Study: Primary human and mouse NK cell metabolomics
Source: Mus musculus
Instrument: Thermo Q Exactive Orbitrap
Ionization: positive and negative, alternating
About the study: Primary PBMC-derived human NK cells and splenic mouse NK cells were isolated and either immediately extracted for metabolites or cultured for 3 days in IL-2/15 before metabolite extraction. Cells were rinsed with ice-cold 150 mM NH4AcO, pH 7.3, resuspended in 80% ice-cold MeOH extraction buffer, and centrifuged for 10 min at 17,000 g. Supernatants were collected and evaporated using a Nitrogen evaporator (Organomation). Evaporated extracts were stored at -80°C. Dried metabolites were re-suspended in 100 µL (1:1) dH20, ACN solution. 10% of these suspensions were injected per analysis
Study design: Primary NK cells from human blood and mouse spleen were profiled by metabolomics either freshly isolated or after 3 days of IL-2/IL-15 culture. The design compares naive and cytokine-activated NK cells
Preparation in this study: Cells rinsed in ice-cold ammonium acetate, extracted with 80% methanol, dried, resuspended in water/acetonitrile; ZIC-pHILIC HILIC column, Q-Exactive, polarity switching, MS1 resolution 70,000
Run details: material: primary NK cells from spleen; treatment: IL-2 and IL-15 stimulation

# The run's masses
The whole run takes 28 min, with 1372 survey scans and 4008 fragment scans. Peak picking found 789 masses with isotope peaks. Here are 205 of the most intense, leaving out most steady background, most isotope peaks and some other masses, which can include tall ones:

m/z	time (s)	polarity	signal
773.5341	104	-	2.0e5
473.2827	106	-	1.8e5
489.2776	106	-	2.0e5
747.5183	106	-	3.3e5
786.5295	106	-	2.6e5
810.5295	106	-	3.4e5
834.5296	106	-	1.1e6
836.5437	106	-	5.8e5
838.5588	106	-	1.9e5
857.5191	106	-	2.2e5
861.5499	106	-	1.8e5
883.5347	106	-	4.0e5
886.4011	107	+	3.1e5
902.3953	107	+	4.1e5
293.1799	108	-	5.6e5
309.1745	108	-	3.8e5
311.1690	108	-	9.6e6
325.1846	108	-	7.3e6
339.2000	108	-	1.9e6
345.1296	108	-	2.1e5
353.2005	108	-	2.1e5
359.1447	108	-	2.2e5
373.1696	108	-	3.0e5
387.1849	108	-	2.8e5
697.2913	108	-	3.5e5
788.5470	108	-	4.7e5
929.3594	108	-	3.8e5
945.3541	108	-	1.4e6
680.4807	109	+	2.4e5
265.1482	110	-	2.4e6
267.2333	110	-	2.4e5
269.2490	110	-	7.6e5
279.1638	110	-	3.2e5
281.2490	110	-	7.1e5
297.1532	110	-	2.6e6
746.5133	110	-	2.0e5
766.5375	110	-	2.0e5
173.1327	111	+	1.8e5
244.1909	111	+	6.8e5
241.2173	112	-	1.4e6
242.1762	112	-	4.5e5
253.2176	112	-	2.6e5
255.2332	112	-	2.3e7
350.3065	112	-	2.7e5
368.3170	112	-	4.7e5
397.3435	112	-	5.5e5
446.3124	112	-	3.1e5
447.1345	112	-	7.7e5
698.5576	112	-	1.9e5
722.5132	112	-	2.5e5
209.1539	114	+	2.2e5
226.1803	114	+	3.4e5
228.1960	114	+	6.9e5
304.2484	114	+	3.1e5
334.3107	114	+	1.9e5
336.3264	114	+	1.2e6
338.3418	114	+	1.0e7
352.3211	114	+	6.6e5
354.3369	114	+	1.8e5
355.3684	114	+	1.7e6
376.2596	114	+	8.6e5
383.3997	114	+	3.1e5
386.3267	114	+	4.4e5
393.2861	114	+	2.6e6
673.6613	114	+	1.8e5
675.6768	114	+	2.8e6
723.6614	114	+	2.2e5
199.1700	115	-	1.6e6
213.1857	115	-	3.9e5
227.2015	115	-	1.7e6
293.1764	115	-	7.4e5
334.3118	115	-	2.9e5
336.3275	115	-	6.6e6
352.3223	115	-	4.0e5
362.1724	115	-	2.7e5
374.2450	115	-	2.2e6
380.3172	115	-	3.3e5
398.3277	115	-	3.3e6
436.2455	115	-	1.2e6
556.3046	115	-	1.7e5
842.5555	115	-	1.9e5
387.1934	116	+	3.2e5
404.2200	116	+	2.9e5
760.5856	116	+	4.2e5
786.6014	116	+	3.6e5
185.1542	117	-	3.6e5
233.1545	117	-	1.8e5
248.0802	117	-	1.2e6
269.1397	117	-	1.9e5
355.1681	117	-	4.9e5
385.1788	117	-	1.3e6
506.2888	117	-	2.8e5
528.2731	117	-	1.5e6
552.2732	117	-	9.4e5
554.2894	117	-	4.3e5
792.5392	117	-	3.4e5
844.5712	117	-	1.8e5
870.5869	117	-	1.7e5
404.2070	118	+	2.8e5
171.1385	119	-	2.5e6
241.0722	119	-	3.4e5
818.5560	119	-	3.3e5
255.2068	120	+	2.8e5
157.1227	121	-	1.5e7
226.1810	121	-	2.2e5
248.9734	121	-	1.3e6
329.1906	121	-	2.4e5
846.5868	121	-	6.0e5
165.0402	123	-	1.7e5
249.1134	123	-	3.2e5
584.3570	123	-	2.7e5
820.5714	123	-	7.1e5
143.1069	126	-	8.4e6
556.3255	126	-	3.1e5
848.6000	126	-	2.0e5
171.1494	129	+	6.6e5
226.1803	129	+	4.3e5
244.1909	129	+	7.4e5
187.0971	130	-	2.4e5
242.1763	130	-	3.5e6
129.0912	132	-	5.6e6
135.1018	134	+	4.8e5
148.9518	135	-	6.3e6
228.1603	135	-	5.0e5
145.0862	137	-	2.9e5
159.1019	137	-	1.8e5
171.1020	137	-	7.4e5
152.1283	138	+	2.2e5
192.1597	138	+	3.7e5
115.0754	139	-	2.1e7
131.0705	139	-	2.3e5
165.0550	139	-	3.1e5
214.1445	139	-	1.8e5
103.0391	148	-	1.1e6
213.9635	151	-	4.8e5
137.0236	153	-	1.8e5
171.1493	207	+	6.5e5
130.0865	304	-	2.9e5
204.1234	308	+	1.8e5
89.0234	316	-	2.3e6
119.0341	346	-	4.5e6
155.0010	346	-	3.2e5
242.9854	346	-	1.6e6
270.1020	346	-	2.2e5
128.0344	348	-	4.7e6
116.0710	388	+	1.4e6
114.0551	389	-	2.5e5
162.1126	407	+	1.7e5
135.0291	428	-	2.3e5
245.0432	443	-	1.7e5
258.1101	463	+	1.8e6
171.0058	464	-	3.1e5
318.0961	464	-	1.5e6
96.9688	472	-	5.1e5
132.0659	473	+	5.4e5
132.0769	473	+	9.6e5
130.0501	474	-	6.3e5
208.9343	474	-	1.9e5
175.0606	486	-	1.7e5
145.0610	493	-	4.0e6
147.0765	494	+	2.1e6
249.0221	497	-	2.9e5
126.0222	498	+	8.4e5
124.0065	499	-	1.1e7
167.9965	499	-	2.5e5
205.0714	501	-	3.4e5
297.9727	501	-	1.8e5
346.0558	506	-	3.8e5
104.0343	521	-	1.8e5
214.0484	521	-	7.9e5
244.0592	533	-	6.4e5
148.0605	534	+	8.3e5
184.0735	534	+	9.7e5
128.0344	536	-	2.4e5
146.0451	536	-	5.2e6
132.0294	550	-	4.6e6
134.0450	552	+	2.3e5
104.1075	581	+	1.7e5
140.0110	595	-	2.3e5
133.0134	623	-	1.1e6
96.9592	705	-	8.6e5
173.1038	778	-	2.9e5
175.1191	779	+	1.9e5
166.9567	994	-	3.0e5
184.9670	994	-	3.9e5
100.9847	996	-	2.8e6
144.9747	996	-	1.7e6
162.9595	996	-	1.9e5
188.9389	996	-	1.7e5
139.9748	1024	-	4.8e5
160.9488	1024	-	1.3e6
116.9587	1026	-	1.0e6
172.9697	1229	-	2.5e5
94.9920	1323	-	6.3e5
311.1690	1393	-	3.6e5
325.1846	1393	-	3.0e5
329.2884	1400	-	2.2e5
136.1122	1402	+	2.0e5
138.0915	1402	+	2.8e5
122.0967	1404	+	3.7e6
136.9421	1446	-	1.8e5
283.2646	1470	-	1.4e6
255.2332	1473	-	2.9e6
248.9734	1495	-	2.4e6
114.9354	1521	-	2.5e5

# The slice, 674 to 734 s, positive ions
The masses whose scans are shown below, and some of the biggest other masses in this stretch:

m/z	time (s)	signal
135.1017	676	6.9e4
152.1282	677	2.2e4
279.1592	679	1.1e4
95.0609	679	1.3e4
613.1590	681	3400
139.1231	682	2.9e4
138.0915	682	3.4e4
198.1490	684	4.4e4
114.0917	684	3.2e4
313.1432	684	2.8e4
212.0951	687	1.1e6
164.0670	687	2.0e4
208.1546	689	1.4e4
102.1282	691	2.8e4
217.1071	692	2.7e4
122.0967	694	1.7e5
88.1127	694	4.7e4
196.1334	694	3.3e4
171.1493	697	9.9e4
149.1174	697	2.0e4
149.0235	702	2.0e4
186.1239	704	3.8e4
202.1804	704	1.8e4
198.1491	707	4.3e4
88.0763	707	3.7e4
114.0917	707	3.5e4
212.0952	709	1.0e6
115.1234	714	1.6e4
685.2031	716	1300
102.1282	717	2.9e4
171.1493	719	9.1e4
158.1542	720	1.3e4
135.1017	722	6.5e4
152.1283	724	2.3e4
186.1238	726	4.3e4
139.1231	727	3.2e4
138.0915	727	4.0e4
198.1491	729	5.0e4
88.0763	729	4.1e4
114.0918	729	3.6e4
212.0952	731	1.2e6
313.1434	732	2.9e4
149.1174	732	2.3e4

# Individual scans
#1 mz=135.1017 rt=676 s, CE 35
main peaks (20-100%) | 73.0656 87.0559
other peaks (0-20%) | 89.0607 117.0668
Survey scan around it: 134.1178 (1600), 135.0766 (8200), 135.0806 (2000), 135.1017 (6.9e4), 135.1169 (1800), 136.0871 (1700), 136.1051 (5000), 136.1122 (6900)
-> Tentatively 2-(2-Ethoxyethoxy)ethanol, CCOCCOCCO (C6H14O3, [M+H]+). Likely class: Organooxygen compounds.
Ranked candidates for C6H14O3 [M+H]+:
- 2-(2-Ethoxyethoxy)ethanol, CCOCCOCCO (0.60)
- not listed (0.40)
Peak assignments:
- 73.0656: C4H9O+ (C2H6O2 lost)
- 89.0607: C4H9O2+ (C2H6O lost)

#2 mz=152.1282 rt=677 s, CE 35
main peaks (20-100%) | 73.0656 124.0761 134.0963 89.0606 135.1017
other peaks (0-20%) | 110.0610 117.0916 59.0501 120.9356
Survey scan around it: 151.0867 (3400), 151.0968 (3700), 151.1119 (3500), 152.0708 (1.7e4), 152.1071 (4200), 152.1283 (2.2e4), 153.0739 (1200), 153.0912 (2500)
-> Tentatively 2-(2-Ethoxyethoxy)ethanol, CCOCCOCCO or a related isomer (C6H14O3, [M+NH4]+). Likely class: Organooxygen compounds. The spectrum may be mixed.
Ranked candidates for C6H14O3 [M+NH4]+:
- 2-(2-Ethoxyethoxy)ethanol, CCOCCOCCO (0.49)
- not listed (0.51)
Peak assignments:
- 59.0501: C3H7O+
- 73.0656: C4H9O+
- 89.0606: C4H9O2+
- 117.0916: C6H13O2+ (H2O + NH3 lost)

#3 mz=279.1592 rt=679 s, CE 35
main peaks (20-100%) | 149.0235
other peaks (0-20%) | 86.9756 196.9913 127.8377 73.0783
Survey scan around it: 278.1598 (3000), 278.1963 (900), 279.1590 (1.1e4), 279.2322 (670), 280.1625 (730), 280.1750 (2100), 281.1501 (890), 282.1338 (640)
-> Tentative composition C16H23O4+.
Peak assignments:
- 149.0235: C8H5O3+

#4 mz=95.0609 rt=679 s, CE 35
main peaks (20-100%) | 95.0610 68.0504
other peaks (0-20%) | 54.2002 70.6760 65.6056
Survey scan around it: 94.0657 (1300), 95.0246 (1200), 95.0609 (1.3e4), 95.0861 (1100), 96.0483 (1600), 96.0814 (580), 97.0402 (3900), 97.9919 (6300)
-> Likely formula C5H6N2 ([M+H]+, ion C5H7N2+). A better scan would help confirm this.
Ranked candidates for C5H6N2 [M+H]+:
- 2-methylpyrazine, Cc1cnccn1 (0.34)
- not listed (0.66)
Peak assignments:
- 68.0504: C4H6N+ (HCN lost)
- 95.0610: C5H7N2+ precursor

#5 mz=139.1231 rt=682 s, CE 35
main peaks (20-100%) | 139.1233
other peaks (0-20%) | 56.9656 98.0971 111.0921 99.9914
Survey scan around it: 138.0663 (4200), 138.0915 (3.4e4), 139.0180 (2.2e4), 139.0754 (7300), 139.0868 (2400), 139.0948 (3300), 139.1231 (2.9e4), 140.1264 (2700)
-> Tentative composition C8H15N2+. The spectrum may be mixed.

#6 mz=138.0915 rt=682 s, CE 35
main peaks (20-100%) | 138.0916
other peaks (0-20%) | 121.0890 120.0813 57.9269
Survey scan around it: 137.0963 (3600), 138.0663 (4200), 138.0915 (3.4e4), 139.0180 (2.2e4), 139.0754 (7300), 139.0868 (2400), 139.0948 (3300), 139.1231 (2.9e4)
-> Composition C8H12NO+; not identified further.
Ranked candidates for C8H11NO [M+H]+:
- N-methyl-N-(2-methylphenyl)hydroxylamine, Cc1ccccc1N(C)O (0.07)
- 6-methyl-7-nitrosohepta-1,2,3-triene, C=C=C=CCC(C)CN=O (0.07)
- N-(2,6-dimethylphenyl)hydroxylamine, Cc1cccc(C)c1NO (0.06)
- C=C1CC[N+]2([O-])CCC=C12 (in silico) (0.03)
- not listed (0.77)
Peak assignments:
- 120.0813: C8H10N+ (H2O lost)
- 138.0916: C8H12NO+ precursor

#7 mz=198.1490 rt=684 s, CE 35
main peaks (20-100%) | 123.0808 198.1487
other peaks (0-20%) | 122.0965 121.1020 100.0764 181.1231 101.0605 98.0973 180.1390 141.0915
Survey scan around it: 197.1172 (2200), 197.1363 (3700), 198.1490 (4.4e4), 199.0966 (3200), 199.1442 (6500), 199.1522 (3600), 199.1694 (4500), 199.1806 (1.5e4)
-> Composition C11H20NO2+; not identified further.
Peak assignments:
- 98.0973: C6H12N+
- 100.0764: C5H10NO+ (C6H10O lost)
- 101.0605: C5H9O2+ (C6H11N lost)
- 121.1020: C9H13+ (C2H7NO2 lost)
- 122.0965: C8H12N+ (C3H8O2 lost)
- 123.0808: C8H11O+ (C3H9NO lost)
- 141.0915: C8H13O2+ (C3H7N lost)
- 180.1390: C11H18NO+ (H2O lost)
- 181.1231: C11H17O2+ (NH3 lost)
- 198.1487: C11H20NO2+ precursor

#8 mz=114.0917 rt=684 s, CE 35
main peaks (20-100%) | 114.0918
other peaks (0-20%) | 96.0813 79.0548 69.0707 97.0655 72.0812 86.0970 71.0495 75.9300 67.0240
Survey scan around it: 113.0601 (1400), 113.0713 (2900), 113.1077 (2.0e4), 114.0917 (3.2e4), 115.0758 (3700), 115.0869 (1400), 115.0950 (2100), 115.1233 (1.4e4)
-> Composition C6H12NO+; not identified further.
Peak assignments:
- 69.0707: C5H9+ (CH3NO lost)
- 71.0495: C4H7O+ (C2H5N lost)
- 72.0812: C4H10N+ (C2H2O lost)
- 79.0548: C6H7+ (H2O + NH3 lost)
- 86.0970: C5H12N+ (CO lost)
- 96.0813: C6H10N+ (H2O lost)
- 97.0655: C6H9O+ (NH3 lost)
- 114.0918: C6H12NO+ precursor

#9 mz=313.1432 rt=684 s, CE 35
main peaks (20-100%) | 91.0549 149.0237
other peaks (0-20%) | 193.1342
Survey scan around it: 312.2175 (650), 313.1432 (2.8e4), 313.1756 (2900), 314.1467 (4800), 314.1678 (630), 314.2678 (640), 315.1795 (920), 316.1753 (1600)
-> Likely Benzyl butyl phthalate, CCCCOC(=O)c1ccccc1C(=O)OCc1ccccc1 or a close isomer (C19H20O4, [M+H]+). Likely class: Benzene and substituted derivatives.
Peak assignments:
- 91.0549: C7H7+
- 149.0237: C8H5O3+

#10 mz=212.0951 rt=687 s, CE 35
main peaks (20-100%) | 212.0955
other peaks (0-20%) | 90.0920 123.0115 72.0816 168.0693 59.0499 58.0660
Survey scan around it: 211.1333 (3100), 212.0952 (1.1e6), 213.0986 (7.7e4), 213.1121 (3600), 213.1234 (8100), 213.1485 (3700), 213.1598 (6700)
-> Composition C7H18NO4S+; not identified further. Likely class: Organic sulfonic acids and derivatives.
Peak assignments:
- 59.0499: C3H7O+
- 72.0816: C4H10N+
- 90.0920: C4H12NO+
- 123.0115: C3H7O3S+ (C4H11NO lost)
- 168.0693: C5H14NO3S+ (C2H4O lost)
- 212.0955: C7H18NO4S+ precursor

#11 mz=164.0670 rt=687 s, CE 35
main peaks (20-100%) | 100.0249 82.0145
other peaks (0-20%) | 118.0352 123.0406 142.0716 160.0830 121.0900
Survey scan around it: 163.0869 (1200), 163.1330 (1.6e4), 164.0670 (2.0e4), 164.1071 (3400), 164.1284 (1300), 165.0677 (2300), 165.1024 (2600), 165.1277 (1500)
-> Probably not a sample metabolite as such: magnesium adduct ion, MgC6H10N3O+.

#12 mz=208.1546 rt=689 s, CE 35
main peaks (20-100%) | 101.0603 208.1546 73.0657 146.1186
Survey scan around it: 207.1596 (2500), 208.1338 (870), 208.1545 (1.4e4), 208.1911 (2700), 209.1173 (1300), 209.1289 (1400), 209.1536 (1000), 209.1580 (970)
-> Tentative composition C9H22NO4+.
Peak assignments:
- 73.0657: C4H9O+
- 101.0603: C5H9O2+
- 208.1546: C9H22NO4+ precursor

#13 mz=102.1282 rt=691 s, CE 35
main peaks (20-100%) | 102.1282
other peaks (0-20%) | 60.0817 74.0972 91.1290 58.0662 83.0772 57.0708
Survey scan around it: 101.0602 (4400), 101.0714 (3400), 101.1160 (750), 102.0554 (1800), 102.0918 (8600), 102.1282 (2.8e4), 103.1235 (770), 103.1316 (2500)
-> Composition C6H16N+; not identified further. Likely class: Organonitrogen compounds.
Peak assignments:
- 57.0708: C4H9+ (C2H7N lost)
- 58.0662: C3H8N+ (C3H8 lost)
- 60.0817: C3H10N+ (C3H6 lost)
- 74.0972: C4H12N+ (C2H4 lost)
- 102.1282: C6H16N+ precursor

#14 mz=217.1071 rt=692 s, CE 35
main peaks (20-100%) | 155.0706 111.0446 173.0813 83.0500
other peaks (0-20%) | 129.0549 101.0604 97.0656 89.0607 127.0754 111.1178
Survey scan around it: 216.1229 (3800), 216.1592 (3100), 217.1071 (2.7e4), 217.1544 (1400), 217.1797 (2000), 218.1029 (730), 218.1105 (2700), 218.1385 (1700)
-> Tentatively Lactone G (AA-DEG), O=C1CCCCC(=O)OCCOCCO1 or a related isomer (C10H16O5, [M+H]+).
Ranked candidates for C10H16O5 [M+H]+:
- Lactone G (AA-DEG), O=C1CCCCC(=O)OCCOCCO1 (0.30)
- not listed (0.70)
Peak assignments:
- 83.0500: C5H7O+
- 89.0607: C4H9O2+
- 97.0656: C6H9O+
- 101.0604: C5H9O2+
- 111.0446: C6H7O2+
- 111.1178: C8H15+
- 127.0754: C7H11O2+ (C3H6O3 lost)
- 129.0549: C6H9O3+ (C4H8O2 lost)
- 155.0706: C8H11O3+ (C2H6O2 lost)
- 173.0813: C8H13O4+ (C2H4O lost)

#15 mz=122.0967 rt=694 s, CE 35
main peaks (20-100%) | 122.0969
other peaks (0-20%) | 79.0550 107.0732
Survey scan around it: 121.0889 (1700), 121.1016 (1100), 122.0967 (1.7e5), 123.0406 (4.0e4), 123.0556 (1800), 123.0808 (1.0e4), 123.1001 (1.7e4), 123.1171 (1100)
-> Tentative composition C8H12N+. May be an in-source fragment.
Peak assignments:
- 79.0550: C6H7+ (C2H5N lost)
- 122.0969: C8H12N+ precursor

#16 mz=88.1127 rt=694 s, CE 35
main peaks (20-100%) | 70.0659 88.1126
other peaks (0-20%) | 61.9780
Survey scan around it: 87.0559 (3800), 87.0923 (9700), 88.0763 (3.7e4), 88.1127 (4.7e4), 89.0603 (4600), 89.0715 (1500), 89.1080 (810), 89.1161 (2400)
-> Tentative composition C5H14N+. A better scan would help confirm this.

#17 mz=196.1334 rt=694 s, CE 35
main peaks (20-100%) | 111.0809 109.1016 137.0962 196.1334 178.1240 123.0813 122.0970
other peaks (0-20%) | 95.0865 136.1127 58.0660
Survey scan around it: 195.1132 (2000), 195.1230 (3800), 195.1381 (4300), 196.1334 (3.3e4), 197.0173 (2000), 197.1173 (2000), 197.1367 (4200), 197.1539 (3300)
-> Composition C11H18NO2+; not identified further.
Peak assignments:
- 58.0660: C3H8N+
- 95.0865: C7H11+
- 109.1016: C8H13+ (C3H5NO2 lost)
- 111.0809: C7H11O+ (C4H7NO lost)
- 122.0970: C8H12N+ (C3H6O2 lost)
- 123.0813: C8H11O+ (C3H7NO lost)
- 136.1127: C9H14N+ (C2H4O2 lost)
- 137.0962: C9H13O+ (C2H5NO lost)
- 178.1240: C11H16NO+ (H2O lost)
- 196.1334: C11H18NO2+ precursor

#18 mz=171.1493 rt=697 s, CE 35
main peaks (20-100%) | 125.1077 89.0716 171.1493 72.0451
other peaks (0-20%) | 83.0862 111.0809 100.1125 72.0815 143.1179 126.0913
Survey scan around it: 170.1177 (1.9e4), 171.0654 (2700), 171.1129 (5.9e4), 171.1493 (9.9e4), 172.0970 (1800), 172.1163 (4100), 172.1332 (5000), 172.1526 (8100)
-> Likely formula C9H18N2O ([M+H]+, ion C9H19N2O+).
Peak assignments:
- 72.0451: C3H6NO+ (C6H13N lost)
- 72.0815: C4H10N+ (C5H9NO lost)
- 83.0862: C6H11+ (C3H8N2O lost)
- 89.0716: C3H9N2O+ (C6H10 lost)
- 100.1125: C6H14N+ (C3H5NO lost)
- 111.0809: C7H11O+ (C2H8N2 lost)
- 125.1077: C7H13N2+ (C2H6O lost)
- 126.0913: C7H12NO+ (C2H7N lost)
- 143.1179: C7H15N2O+ (C2H4 lost)
- 171.1493: C9H19N2O+ precursor

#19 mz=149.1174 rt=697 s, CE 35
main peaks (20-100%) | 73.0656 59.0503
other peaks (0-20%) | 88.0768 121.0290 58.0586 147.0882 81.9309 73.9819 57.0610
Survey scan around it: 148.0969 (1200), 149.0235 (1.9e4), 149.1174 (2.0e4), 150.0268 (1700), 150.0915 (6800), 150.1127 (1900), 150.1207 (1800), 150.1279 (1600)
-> Tentative composition C7H17O3+. The call may need more than this one scan. The spectrum may be mixed.
Ranked candidates for C7H16O3 [M+H]+:
- 1-(1-methoxypropan-2-yloxy)propan-2-ol, COCC(C)OCC(C)O (0.15)
- not listed (0.85)
Peak assignments:
- 59.0503: C3H7O+ (C4H10O2 lost)
- 73.0656: C4H9O+ (C3H8O2 lost)

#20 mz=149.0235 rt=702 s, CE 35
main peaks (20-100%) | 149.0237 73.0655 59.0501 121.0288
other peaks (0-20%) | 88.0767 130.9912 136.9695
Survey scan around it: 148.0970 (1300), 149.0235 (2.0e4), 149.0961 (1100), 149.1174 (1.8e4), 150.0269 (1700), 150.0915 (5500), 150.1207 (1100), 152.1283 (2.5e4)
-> Formula: undetermined. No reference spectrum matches. The spectrum may be mixed.

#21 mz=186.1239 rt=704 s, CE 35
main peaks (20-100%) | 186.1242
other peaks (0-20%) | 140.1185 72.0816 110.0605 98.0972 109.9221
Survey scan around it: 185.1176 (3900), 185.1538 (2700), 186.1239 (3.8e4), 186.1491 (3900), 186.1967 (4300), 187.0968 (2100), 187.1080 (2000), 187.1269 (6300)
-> Likely formula C8H15N3O2 ([M+H]+, ion C8H16N3O2+). Likely class: Carboxylic acids and derivatives.
Ranked candidates for C8H15N3O2 [M+H]+:
- CC(C)C(NC1=NCCN1)C(=O)O (in silico) (0.14)
- 2-(2-amino-5,6-dihydro-4H-pyrimidin-1-yl)butanoic acid, CCC(C(=O)O)N1CCCN=C1N (0.03)
- not listed (0.83)
Peak assignments:
- 72.0816: C4H10N+
- 98.0972: C6H12N+ (C2H4N2O2 lost)
- 110.0605: C6H8NO+ (C2H8N2O lost)
- 140.1185: C7H14N3+ (CH2O2 lost)
- 186.1242: C8H16N3O2+ precursor

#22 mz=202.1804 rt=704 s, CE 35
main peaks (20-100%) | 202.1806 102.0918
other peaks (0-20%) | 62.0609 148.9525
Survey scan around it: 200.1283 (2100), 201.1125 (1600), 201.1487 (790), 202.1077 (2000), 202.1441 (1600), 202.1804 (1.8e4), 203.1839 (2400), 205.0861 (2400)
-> Composition C11H24NO2+; not identified further.
Ranked candidates for C11H23NO2 [M+H]+:
- 4-Hydroxy-1-(2-hydroxyethyl)-2,2,6,6-tetramethylpiperidine, CC1(C)CC(O)CC(C)(C)N1CCO (0.40)
- not listed (0.60)
Peak assignments:
- 62.0609: C2H8NO+
- 102.0918: C5H12NO+
- 202.1806: C11H24NO2+ precursor

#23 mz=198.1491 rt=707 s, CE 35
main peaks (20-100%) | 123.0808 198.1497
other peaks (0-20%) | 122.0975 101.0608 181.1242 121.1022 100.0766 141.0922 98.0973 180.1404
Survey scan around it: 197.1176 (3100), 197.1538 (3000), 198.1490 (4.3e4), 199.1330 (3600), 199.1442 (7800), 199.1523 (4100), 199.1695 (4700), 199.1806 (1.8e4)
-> Composition C11H20NO2+; not identified further.
Peak assignments:
- 98.0973: C6H12N+
- 100.0766: C5H10NO+ (C6H10O lost)
- 101.0608: C5H9O2+ (C6H11N lost)
- 121.1022: C9H13+ (C2H7NO2 lost)
- 122.0975: C8H12N+ (C3H8O2 lost)
- 123.0808: C8H11O+ (C3H9NO lost)
- 141.0922: C8H13O2+ (C3H7N lost)
- 180.1404: C11H18NO+ (H2O lost)
- 181.1242: C11H17O2+ (NH3 lost)
- 198.1497: C11H20NO2+ precursor

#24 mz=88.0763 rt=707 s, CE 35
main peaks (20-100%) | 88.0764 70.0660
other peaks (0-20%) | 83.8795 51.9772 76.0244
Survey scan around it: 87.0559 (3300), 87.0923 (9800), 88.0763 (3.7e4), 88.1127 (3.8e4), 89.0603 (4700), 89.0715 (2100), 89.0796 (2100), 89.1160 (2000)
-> Likely formula C4H9NO ([M+H]+, ion C4H10NO+). The spectrum may be mixed.
Ranked candidates for C4H9NO [M+H]+:
- 2-(1-Aziridinyl)ethanol, OCCN1CC1 (0.28)
- (1-methylaziridin-2-yl)methanol, CN1CC1CO (0.07)
- 1-(methylamino)prop-2-en-1-ol, C=CC(O)NC (0.06)
- not listed (0.59)
Peak assignments:
- 70.0660: C4H8N+ (H2O lost)
- 88.0764: C4H10NO+ precursor

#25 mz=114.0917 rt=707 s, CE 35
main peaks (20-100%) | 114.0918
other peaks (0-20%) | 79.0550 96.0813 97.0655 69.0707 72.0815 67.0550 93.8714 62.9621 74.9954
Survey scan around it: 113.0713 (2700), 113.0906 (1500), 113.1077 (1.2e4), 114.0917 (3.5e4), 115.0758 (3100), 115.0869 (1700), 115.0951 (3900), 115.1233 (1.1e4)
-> Composition C6H12NO+; not identified further.
Peak assignments:
- 67.0550: C5H7+ (CH5NO lost)
- 69.0707: C5H9+ (CH3NO lost)
- 72.0815: C4H10N+ (C2H2O lost)
- 79.0550: C6H7+ (H2O + NH3 lost)
- 96.0813: C6H10N+ (H2O lost)
- 97.0655: C6H9O+ (NH3 lost)
- 114.0918: C6H12NO+ precursor

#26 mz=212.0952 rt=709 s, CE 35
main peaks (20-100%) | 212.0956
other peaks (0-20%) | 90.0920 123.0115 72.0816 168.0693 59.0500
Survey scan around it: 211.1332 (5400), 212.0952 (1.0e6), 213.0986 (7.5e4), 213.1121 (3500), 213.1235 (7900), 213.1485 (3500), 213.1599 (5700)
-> Composition C7H18NO4S+; not identified further. Likely class: Organic sulfonic acids and derivatives.
Peak assignments:
- 72.0816: C4H10N+
- 90.0920: C4H12NO+
- 123.0115: C3H7O3S+ (C4H11NO lost)
- 168.0693: C5H14NO3S+ (C2H4O lost)
- 212.0956: C7H18NO4S+ precursor

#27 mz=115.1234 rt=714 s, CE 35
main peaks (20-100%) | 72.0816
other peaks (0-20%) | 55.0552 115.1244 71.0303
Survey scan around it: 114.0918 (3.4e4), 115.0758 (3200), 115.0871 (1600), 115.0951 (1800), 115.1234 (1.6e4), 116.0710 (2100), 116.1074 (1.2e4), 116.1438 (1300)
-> Likely formula C6H14N2 ([M+H]+, ion C6H15N2+).
Peak assignments:
- 55.0552: C4H7+ (C2H8N2 lost)
- 72.0816: C4H10N+ (C2H5N lost)
- 115.1244: C6H15N2+ precursor

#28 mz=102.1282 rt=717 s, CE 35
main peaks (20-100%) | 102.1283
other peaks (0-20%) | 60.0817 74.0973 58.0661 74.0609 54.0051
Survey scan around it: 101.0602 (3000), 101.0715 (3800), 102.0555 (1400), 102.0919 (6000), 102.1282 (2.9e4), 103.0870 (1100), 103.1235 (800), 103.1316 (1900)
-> Composition C6H16N+; not identified further. Likely class: Organonitrogen compounds.
Peak assignments:
- 58.0661: C3H8N+ (C3H8 lost)
- 60.0817: C3H10N+ (C3H6 lost)
- 74.0973: C4H12N+ (C2H4 lost)
- 102.1283: C6H16N+ precursor

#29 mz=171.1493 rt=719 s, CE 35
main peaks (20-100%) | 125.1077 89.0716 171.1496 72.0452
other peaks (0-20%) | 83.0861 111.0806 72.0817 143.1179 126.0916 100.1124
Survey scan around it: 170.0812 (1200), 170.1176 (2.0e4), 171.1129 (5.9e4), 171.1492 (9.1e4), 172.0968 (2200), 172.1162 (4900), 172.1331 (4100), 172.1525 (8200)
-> Likely formula C9H18N2O ([M+H]+, ion C9H19N2O+).
Peak assignments:
- 72.0452: C3H6NO+ (C6H13N lost)
- 72.0817: C4H10N+ (C5H9NO lost)
- 83.0861: C6H11+ (C3H8N2O lost)
- 89.0716: C3H9N2O+ (C6H10 lost)
- 111.0806: C7H11O+ (C2H8N2 lost)
- 125.1077: C7H13N2+ (C2H6O lost)
- 126.0916: C7H12NO+ (C2H7N lost)
- 143.1179: C7H15N2O+ (C2H4 lost)
- 171.1496: C9H19N2O+ precursor

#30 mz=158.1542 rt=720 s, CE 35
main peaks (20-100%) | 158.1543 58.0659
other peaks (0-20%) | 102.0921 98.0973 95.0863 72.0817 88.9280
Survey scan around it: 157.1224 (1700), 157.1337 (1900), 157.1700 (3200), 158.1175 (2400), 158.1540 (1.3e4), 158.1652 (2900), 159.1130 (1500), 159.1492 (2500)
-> Composition C9H20NO+; not identified further.
Peak assignments:
- 58.0659: C3H8N+
- 72.0817: C4H10N+ (C5H10O lost)
- 95.0863: C7H11+
- 98.0973: C6H12N+ (C3H8O lost)
- 102.0921: C5H12NO+ (C4H8 lost)
- 158.1543: C9H20NO+ precursor

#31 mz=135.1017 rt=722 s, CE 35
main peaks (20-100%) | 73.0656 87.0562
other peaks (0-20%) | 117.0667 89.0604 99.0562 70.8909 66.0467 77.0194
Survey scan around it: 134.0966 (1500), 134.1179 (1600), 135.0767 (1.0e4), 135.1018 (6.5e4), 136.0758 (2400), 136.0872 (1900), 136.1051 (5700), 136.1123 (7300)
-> Tentatively 2-(2-Ethoxyethoxy)ethanol, CCOCCOCCO or a related isomer (C6H14O3, [M+H]+). Likely class: Organooxygen compounds.
Ranked candidates for C6H14O3 [M+H]+:
- 2-(2-Ethoxyethoxy)ethanol, CCOCCOCCO (0.47)
- not listed (0.53)
Peak assignments:
- 73.0656: C4H9O+ (C2H6O2 lost)
- 89.0604: C4H9O2+ (C2H6O lost)

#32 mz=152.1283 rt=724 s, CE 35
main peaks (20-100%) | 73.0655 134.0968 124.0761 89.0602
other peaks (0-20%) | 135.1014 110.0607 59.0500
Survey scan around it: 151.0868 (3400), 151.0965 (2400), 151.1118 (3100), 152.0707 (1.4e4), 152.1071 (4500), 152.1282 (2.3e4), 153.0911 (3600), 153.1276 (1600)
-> Tentatively 2-(2-Ethoxyethoxy)ethanol, CCOCCOCCO or a related isomer (C6H14O3, [M+NH4]+).

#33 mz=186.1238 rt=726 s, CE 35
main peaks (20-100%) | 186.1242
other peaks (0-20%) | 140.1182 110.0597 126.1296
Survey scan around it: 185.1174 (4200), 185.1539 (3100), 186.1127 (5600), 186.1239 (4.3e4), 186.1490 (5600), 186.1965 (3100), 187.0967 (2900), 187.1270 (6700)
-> Composition C8H16N3O2+; not identified further. A better scan would help confirm this.
Ranked candidates for C8H15N3O2 [M+H]+:
- CC(C)C(NC1=NCCN1)C(=O)O (in silico) (0.12)
- 2-(2-amino-5,6-dihydro-4H-pyrimidin-1-yl)butanoic acid, CCC(C(=O)O)N1CCCN=C1N (0.03)
- not listed (0.85)
Peak assignments:
- 110.0597: C6H8NO+ (C2H8N2O lost)
- 140.1182: C7H14N3+ (CH2O2 lost)
- 186.1242: C8H16N3O2+ precursor

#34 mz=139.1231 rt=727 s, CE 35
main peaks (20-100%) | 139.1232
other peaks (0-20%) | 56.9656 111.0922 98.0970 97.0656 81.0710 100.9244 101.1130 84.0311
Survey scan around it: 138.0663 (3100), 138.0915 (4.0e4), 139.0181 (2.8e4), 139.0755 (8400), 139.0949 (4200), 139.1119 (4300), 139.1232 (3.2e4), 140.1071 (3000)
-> Tentative composition C8H15N2+. The call may need more than this one scan. The spectrum may be mixed.

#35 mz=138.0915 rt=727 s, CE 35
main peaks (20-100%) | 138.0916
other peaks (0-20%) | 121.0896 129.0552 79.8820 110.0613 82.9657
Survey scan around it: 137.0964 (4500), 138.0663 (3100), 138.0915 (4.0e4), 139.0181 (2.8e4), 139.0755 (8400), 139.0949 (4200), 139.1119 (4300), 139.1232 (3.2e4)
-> Composition C8H12NO+; not identified further.
Ranked candidates:
- 3-ethyl-1-hydroxy-5-methylpyridin-1-ium, CCc1cc(C)c[n+](O)c1 as [M]+ (0.14)
- 1-hydroxy-2-prop-2-enyl-4H-pyridine, C=CCC1=CCC=CN1O as [M+H]+ (0.04)
- o-phenetidine, CCOc1ccccc1N as [M+H]+ (0.04)
- p-phenetidine, CCOc1ccc(N)cc1 as [M+H]+ (0.04)
- not listed (0.74)
Peak assignments:
- 110.0613: C6H8NO+ (C2H4 lost)
- 138.0916: C8H12NO+ precursor

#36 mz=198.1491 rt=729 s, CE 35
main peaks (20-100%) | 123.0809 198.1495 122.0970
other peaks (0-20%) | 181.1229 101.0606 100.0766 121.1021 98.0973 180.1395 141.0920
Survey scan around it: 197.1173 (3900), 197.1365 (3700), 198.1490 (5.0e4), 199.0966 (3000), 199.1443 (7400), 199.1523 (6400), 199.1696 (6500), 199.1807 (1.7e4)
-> Composition C11H20NO2+; not identified further.
Peak assignments:
- 98.0973: C6H12N+
- 100.0766: C5H10NO+ (C6H10O lost)
- 101.0606: C5H9O2+ (C6H11N lost)
- 121.1021: C9H13+ (C2H7NO2 lost)
- 122.0970: C8H12N+ (C3H8O2 lost)
- 123.0809: C8H11O+ (C3H9NO lost)
- 141.0920: C8H13O2+ (C3H7N lost)
- 180.1395: C11H18NO+ (H2O lost)
- 181.1229: C11H17O2+ (NH3 lost)
- 198.1495: C11H20NO2+ precursor

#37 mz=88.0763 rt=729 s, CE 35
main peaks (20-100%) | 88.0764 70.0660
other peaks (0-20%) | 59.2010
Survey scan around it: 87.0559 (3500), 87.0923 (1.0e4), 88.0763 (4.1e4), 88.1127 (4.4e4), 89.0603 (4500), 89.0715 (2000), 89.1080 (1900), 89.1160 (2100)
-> Likely formula C4H9NO ([M+H]+, ion C4H10NO+). A better scan would help confirm this. The spectrum may be mixed.
Ranked candidates for C4H9NO [M+H]+:
- Dimethylacetamide, CC(=O)N(C)C (0.12)
- 1-hydroxy-2,2-dimethylaziridine, CC1(C)CN1O (0.05)
- Isobutyramide, CC(C)C(N)=O (0.05)
- not listed (0.78)
Peak assignments:
- 70.0660: C4H8N+ (H2O lost)
- 88.0764: C4H10NO+ precursor

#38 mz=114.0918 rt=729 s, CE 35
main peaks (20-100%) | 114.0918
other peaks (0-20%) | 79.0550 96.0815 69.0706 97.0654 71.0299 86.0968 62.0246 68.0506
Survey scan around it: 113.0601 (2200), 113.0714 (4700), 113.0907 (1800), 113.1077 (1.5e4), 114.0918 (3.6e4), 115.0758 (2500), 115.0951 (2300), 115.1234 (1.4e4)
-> Composition C6H12NO+; not identified further.
Peak assignments:
- 68.0506: C4H6N+ (C2H6O lost)
- 69.0706: C5H9+ (CH3NO lost)
- 79.0550: C6H7+ (H2O + NH3 lost)
- 86.0968: C5H12N+ (CO lost)
- 96.0815: C6H10N+ (H2O lost)
- 97.0654: C6H9O+ (NH3 lost)
- 114.0918: C6H12NO+ precursor

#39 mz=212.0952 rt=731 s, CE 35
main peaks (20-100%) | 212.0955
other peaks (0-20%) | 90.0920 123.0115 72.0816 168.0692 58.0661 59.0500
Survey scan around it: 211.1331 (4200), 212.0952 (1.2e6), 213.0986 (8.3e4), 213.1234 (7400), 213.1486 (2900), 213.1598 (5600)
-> Composition C7H18NO4S+; not identified further. Likely class: Organic sulfonic acids and derivatives.
Peak assignments:
- 72.0816: C4H10N+
- 90.0920: C4H12NO+
- 123.0115: C3H7O3S+ (C4H11NO lost)
- 168.0692: C5H14NO3S+ (C2H4O lost)
- 212.0955: C7H18NO4S+ precursor

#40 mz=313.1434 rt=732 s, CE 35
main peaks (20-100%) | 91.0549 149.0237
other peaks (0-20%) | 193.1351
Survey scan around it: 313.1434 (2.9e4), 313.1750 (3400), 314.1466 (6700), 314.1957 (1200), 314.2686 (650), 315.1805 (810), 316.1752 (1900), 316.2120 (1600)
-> Likely Benzyl butyl phthalate, CCCCOC(=O)c1ccccc1C(=O)OCc1ccccc1 or a close isomer (C19H20O4, [M+H]+). Likely class: Benzene and substituted derivatives.
Peak assignments:
- 91.0549: C7H7+
- 149.0237: C8H5O3+

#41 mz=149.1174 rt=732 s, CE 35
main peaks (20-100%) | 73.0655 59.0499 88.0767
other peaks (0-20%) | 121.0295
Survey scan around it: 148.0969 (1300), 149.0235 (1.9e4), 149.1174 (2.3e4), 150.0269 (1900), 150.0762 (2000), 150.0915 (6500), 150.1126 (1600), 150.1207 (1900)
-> Likely formula C7H16O3 ([M+H]+, ion C7H17O3+). Likely class: Organooxygen compounds.
Ranked candidates for C7H16O3 [M+H]+:
- 1-(1-methoxypropan-2-yloxy)propan-2-ol, COCC(C)OCC(C)O (0.10)
- 2-(2-methoxypropoxy)propan-1-ol, COC(C)COC(C)CO (0.03)
- not listed (0.87)
Peak assignments:
- 59.0499: C3H7O+ (C4H10O2 lost)
- 73.0655: C4H9O+ (C3H8O2 lost)

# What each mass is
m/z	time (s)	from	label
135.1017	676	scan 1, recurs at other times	tentatively 2-(2-Ethoxyethoxy)ethanol, C6H14O3 [M+H]+, usually a lab contaminant (perhaps background, or a peak's tail)
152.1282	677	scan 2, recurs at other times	tentatively 2-(2-Ethoxyethoxy)ethanol or an isomer, C6H14O3 [M+NH4]+ (the spectrum may be mixed), usually a lab contaminant (perhaps background, or a peak's tail)
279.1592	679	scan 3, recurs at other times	tentatively C16H23O4+ (perhaps background, or a peak's tail)
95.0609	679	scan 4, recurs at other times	probably C5H6N2 [M+H]+ (perhaps background, or a peak's tail)
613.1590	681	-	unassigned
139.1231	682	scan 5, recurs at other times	tentatively C8H15N2+ (the spectrum may be mixed) (perhaps background, or a peak's tail)
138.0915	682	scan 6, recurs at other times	C8H12NO+ (perhaps background, or a peak's tail)
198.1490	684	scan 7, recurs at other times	C11H20NO2+ (perhaps background, or a peak's tail)
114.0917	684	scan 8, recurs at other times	C6H12NO+ (perhaps background, or a peak's tail)
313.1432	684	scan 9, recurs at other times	likely Benzyl butyl phthalate or an isomer, C19H20O4 [M+H]+, usually a lab contaminant (perhaps background, or a peak's tail)
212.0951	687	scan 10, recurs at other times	C7H18NO4S+ (perhaps background, or a peak's tail)
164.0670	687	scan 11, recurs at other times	probably a magnesium adduct ion (perhaps background, or a peak's tail)
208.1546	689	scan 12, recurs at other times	tentatively C9H22NO4+ (perhaps background, or a peak's tail)
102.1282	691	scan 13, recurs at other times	C6H16N+ (perhaps background, or a peak's tail)
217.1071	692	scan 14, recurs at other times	tentatively Lactone G (AA-DEG) or an isomer, C10H16O5 [M+H]+, usually a lab contaminant (perhaps background, or a peak's tail)
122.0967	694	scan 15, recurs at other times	tentatively C8H12N+ (perhaps background, or a peak's tail)
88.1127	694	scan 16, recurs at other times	tentatively C5H14N+ (perhaps background, or a peak's tail)
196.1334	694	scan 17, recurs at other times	C11H18NO2+ (perhaps background, or a peak's tail)
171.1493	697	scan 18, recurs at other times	probably C9H18N2O [M+H]+ (perhaps background, or a peak's tail)
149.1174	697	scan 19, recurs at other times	tentatively C7H17O3+ (the spectrum may be mixed) (perhaps background, or a peak's tail)
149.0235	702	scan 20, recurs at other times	unassigned (perhaps background, or a peak's tail)
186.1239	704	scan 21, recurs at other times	probably C8H15N3O2 [M+H]+ (perhaps background, or a peak's tail)
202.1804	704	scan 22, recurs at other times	C11H24NO2+ (perhaps background, or a peak's tail)
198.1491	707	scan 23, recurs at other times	C11H20NO2+ (perhaps background, or a peak's tail)
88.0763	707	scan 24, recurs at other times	probably C4H9NO [M+H]+ (the spectrum may be mixed) (perhaps background, or a peak's tail)
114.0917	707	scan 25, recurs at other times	C6H12NO+ (perhaps background, or a peak's tail)
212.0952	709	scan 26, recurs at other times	C7H18NO4S+ (perhaps background, or a peak's tail)
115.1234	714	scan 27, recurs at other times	probably C6H14N2 [M+H]+ (perhaps background, or a peak's tail)
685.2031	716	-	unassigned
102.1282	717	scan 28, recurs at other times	C6H16N+ (perhaps background, or a peak's tail)
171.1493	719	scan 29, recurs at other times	probably C9H18N2O [M+H]+ (perhaps background, or a peak's tail)
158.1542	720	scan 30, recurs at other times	C9H20NO+ (perhaps background, or a peak's tail)
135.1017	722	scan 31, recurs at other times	tentatively 2-(2-Ethoxyethoxy)ethanol or an isomer, C6H14O3 [M+H]+, usually a lab contaminant (perhaps background, or a peak's tail)
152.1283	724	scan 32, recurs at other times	tentatively 2-(2-Ethoxyethoxy)ethanol or an isomer, C6H14O3 [M+NH4]+, usually a lab contaminant (perhaps background, or a peak's tail)
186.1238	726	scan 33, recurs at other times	probably C8H16N3O2+ (perhaps background, or a peak's tail)
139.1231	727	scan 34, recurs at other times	tentatively C8H15N2+ (the spectrum may be mixed) (perhaps background, or a peak's tail)
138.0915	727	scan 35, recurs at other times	C8H12NO+ (perhaps background, or a peak's tail)
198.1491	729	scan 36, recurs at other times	C11H20NO2+ (perhaps background, or a peak's tail)
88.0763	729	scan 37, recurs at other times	probably C4H9NO [M+H]+ (the spectrum may be mixed) (perhaps background, or a peak's tail)
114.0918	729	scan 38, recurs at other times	C6H12NO+ (perhaps background, or a peak's tail)
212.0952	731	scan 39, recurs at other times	C7H18NO4S+ (perhaps background, or a peak's tail)
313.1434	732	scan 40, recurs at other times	likely Benzyl butyl phthalate or an isomer, C19H20O4 [M+H]+, usually a lab contaminant (perhaps background, or a peak's tail)
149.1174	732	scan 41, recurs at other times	probably C7H16O3 [M+H]+ (perhaps background, or a peak's tail)